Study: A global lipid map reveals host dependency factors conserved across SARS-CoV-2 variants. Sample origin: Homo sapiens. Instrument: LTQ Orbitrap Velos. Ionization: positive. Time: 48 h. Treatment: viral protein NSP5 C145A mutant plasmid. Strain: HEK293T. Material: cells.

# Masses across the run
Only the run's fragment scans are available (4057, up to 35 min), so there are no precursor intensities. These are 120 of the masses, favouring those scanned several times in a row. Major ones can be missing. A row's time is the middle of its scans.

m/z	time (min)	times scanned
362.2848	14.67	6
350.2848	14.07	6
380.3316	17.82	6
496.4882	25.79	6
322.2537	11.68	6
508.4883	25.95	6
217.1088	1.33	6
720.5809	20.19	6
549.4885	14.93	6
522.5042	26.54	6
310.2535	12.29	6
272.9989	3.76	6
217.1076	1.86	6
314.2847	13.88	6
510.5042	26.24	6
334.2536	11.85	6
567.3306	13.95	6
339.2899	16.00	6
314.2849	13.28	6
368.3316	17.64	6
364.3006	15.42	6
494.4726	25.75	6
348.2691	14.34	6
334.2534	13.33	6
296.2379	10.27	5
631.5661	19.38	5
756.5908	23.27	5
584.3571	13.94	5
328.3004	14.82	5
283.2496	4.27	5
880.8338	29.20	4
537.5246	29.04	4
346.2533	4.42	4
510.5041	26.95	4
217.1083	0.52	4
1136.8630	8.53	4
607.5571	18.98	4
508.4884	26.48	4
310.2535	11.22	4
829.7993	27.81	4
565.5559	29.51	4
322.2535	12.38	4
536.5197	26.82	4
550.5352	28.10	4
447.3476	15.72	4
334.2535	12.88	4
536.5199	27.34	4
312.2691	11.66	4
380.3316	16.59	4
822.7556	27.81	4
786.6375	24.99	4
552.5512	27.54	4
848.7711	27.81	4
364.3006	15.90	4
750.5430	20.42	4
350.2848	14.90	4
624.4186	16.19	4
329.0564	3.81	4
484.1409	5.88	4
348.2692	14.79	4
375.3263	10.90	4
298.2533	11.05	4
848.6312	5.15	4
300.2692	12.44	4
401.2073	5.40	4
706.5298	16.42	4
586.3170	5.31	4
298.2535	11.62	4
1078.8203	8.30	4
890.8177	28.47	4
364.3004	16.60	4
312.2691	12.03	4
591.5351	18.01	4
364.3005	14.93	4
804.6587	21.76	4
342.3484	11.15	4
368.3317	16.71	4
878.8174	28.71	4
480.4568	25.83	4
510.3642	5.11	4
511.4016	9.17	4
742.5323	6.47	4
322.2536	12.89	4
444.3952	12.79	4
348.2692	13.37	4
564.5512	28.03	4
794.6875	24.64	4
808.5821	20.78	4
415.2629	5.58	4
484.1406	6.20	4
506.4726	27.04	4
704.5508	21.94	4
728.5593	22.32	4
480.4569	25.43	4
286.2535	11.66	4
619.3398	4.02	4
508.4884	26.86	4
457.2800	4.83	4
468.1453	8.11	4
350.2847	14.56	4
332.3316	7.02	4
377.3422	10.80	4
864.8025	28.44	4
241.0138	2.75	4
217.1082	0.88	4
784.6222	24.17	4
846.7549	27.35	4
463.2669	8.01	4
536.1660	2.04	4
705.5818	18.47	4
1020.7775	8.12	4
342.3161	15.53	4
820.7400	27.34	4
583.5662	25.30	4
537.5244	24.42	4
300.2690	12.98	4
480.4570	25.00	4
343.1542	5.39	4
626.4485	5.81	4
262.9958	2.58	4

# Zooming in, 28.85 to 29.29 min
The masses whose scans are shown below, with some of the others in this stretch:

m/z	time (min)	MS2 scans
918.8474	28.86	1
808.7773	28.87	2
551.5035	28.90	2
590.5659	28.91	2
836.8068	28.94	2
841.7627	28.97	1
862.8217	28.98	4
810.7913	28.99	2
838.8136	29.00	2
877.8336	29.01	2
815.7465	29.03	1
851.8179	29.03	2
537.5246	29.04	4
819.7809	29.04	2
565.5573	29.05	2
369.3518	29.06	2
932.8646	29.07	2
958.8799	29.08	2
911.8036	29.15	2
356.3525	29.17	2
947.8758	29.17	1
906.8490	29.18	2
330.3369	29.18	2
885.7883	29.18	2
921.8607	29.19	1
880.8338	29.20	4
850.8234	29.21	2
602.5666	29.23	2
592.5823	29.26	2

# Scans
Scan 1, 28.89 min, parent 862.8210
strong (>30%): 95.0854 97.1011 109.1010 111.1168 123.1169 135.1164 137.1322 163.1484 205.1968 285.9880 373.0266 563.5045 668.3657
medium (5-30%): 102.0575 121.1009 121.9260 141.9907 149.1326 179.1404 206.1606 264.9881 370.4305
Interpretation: Best ion formula, uncertain: C55H108NO5+.

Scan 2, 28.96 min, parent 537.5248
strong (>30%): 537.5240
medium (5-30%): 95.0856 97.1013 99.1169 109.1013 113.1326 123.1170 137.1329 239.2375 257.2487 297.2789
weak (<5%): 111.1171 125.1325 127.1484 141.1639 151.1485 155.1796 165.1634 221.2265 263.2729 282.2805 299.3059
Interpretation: Small ions: 123.1170 C9H15+, 109.1013 C8H13+, 99.1169 C7H15+, 97.1013 C7H13+, 95.0856 C7H11+. Candidate ion formulas, none certain: C35H69O3+ 0.86. If right, neutral C35H68O3, [M+H]+.

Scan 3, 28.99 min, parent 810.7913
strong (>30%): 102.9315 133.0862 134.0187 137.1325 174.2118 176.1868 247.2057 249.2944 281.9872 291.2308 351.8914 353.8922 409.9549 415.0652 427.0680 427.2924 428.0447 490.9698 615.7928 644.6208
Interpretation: Best ion formula, uncertain: C51H104NO5+.

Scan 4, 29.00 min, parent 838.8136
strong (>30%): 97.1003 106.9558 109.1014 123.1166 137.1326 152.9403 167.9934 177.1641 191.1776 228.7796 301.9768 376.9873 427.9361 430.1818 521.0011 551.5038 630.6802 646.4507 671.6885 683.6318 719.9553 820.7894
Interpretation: Best ion formula, uncertain: C53H106NO5+. What was isolated is the M+2 isotope of that ion.

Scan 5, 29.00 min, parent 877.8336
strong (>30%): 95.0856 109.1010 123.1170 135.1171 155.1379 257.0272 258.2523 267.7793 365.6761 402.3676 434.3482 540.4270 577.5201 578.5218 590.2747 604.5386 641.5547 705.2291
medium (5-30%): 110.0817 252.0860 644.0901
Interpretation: Best ion formula, uncertain: C55H109N2O5+. A better scan would help confirm this.

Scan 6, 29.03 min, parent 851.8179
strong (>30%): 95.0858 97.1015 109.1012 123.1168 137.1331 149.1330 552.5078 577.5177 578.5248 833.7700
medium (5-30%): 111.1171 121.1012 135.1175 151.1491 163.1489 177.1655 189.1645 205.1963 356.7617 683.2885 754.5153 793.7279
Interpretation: Best ion formula, uncertain: C53H107N2O5+. A better scan would help confirm this. (p = 0.72)

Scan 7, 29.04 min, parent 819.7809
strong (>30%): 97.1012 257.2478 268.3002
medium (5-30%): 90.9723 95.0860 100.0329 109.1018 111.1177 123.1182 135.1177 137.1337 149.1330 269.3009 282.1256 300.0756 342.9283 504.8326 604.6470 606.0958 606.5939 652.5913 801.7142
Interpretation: Peaks explained: 257.2478 C16H33O2+, 135.1177 C10H15+, 111.1177 C8H15+, 109.1018 C8H13+, 97.1012 C7H13+, 95.0860 C7H11+. Best ion formula, uncertain: C53H103O5+. (p = 0.53)

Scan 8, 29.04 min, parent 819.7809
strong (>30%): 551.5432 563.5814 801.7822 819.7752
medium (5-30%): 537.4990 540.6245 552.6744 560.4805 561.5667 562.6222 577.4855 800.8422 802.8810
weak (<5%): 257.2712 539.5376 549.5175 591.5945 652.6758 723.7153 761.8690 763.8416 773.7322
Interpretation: Best ion formula, uncertain: C53H103O5+. This ion alone may not settle the call.

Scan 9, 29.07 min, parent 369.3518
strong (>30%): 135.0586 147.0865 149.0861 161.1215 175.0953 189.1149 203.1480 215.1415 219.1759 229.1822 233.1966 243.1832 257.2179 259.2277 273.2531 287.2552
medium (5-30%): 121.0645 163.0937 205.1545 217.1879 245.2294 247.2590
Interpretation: Best ion formula, uncertain: C27H45+. A better scan would help confirm this. Some main peaks are unassigned, so the spectrum may be mixed.

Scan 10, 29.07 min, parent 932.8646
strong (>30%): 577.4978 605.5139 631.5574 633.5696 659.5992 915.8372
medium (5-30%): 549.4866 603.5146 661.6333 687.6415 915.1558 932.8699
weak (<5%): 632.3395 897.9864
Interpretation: Assigned product ions: 915.8372 C59H111O6+, 659.5992 C43H79O4+, 605.5139 C38H69O5+, 549.4866 C35H65O4+. Ion formula C59H114NO6+; adduct and structure open. (p = 1.00) Class: Glycerolipids.

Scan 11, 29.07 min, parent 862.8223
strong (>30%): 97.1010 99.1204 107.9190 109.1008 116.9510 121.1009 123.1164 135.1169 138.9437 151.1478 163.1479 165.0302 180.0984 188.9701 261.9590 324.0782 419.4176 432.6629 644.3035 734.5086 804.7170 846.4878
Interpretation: Fragments: 123.1164 C9H15+, 121.1009 C9H13+, 109.1008 C8H13+, 97.1010 C7H13+. Best ion formula, uncertain: C55H108NO5+.

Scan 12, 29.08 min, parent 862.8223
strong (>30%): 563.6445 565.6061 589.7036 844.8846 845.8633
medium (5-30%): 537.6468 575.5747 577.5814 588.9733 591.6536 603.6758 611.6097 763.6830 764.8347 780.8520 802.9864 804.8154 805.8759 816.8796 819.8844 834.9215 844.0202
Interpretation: Best ion formula, uncertain: C55H108NO5+. A better scan would help confirm this.

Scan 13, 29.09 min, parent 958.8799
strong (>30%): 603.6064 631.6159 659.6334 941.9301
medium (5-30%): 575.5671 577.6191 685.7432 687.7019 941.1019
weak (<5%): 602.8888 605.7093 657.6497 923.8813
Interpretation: Fragments: 687.7019 C47H91O2+, 659.6334 C44H83O3+, 603.6064 C41H79O2+. C61H116NO6+; most likely C61H112O6 as [M+NH4]+. No structure assigned. (p = 0.89) Class: Glycerolipids.

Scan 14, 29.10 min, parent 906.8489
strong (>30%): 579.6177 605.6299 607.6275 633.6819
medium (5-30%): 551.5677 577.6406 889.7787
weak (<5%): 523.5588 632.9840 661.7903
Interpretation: Ion formula C57H112NO6+; adduct and structure open. A better scan would help confirm this.

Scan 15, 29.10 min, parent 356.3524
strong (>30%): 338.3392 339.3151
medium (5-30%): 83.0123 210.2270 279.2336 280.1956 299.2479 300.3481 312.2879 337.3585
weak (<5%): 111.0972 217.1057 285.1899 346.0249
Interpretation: Ion formula C22H46NO2+; adduct and structure open.

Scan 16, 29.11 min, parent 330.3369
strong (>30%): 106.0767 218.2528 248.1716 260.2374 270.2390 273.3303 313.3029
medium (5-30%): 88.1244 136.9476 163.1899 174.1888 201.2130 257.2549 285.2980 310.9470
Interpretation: Best ion formula, uncertain: C20H44NO2+. Some main peaks are unassigned, so the spectrum may be mixed.

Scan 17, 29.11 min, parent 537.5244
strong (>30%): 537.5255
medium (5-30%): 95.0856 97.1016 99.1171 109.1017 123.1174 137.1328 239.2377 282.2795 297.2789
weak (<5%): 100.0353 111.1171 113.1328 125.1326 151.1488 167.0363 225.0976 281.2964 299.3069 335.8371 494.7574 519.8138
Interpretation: Candidate ion formulas, none certain: C35H69O3+ 0.75. If right, neutral C35H68O3, [M+H]+. If C35H69O3+: assigned ions: 239.2377 C16H31O+, 109.1017 C8H13+.

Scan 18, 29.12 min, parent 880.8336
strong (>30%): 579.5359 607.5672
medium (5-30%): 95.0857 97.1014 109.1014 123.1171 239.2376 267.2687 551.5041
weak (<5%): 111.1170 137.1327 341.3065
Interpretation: Fragment formulas: 607.5672 C39H75O4+, 579.5359 C37H71O4+, 551.5041 C35H67O4+, 267.2687 C18H35O+, 109.1014 C8H13+, 95.0857 C7H11+. [M+NH4]+ of TG 52:0, C55H106O6 (rule-based lipid annotation). Sum composition; the individual chains are not resolved.

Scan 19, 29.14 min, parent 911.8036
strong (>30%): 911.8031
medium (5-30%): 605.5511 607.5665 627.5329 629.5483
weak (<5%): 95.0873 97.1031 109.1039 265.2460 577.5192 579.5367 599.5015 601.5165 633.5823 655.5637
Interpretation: C57H108NaO6+; most likely C57H108O6 as [M+Na]+. No structure assigned. (p = 0.84) Class: Glycerolipids.

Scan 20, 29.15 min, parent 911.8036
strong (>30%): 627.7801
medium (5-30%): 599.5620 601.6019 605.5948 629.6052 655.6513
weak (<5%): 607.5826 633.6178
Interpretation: Ion formula C57H108NaO6+; adduct and structure open. A better scan would help confirm this.

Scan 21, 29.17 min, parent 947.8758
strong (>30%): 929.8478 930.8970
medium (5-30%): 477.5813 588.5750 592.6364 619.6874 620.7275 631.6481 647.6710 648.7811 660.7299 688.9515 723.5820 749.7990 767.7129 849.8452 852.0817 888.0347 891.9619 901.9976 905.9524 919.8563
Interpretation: Best ion formula, uncertain: C59H115N2O6+. This ion alone may not settle the call.

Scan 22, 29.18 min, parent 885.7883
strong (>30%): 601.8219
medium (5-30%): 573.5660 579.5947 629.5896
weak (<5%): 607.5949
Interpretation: Comes out with scan 18, and the two masses fit one molecule, C55H106O6, as [M+NH4]+ there and [M+Na]+ here. So this ion is probably C55H106NaO6+.

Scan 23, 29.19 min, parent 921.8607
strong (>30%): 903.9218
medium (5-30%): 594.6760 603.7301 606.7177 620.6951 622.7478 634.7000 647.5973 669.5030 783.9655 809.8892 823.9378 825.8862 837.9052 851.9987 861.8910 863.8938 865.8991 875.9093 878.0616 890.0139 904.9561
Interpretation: Best ion formula, uncertain: C57H113N2O6+. This ion alone may not settle the call.

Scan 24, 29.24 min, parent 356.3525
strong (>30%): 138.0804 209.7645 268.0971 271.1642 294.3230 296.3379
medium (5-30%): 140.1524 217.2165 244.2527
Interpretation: Best ion formula, uncertain: C22H46NO2+.

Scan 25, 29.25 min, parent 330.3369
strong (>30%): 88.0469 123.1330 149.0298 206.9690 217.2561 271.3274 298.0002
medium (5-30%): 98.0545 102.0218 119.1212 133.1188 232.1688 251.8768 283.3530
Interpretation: Best ion formula, uncertain: C20H44NO2+. Some main peaks are unassigned, so the spectrum may be mixed.

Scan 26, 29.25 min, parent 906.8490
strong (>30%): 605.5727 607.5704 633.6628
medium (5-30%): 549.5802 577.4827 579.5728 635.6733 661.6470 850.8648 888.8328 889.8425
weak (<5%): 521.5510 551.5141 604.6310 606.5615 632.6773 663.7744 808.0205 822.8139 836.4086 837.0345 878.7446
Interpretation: Elutes with scan 19, and together they fit one molecule, C57H108O6, as [M+Na]+ there and [M+NH4]+ here. The ion is then C57H112NO6+.

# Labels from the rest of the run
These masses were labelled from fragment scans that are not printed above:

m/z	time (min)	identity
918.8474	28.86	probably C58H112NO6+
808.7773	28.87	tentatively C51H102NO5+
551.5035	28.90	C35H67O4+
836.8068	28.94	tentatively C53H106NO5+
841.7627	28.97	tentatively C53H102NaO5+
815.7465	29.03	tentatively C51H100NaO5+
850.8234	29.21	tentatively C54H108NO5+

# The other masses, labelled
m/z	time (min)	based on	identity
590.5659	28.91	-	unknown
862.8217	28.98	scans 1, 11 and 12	tentatively C55H108NO5+
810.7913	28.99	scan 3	tentatively C51H104NO5+
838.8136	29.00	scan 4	perhaps an isotope peak of C53H106NO5+
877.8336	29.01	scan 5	tentatively C55H109N2O5+
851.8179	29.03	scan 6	tentatively C53H107N2O5+
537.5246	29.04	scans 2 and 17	unknown
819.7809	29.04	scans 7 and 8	tentatively C53H103O5+
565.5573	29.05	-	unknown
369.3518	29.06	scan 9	tentatively C27H45+ (the spectrum may be mixed)
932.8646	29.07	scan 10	C59H114NO6+
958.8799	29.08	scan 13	probably C61H112O6 [M+NH4]+
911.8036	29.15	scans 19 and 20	probably C57H108O6 [M+Na]+
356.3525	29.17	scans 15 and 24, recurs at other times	probably C22H46NO2+ (perhaps background, or a peak's tail)
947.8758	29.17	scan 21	tentatively C59H115N2O6+
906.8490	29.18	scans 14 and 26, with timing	probably [M+NH4]+ of the molecule that gives 911.8036 (C57H108O6)
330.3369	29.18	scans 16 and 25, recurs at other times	tentatively C20H44NO2+ (the spectrum may be mixed) (perhaps background, or a peak's tail)
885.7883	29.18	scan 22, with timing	probably [M+Na]+ of the molecule that gives 880.8338 (TG 52:0)
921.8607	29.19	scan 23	tentatively C57H113N2O6+
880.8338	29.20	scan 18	TG 52:0, C55H106O6 [M+NH4]+
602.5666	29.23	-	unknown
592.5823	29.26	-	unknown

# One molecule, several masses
- At 29.15 min, 2 masses probably come from one molecule, C57H108O6: 911.8036 [M+Na]+ and 906.8490 [M+NH4]+.
- At 29.20 min, 2 masses probably come from one molecule, TG 52:0 (C55H106O6): 880.8338 [M+NH4]+ and 885.7883 [M+Na]+.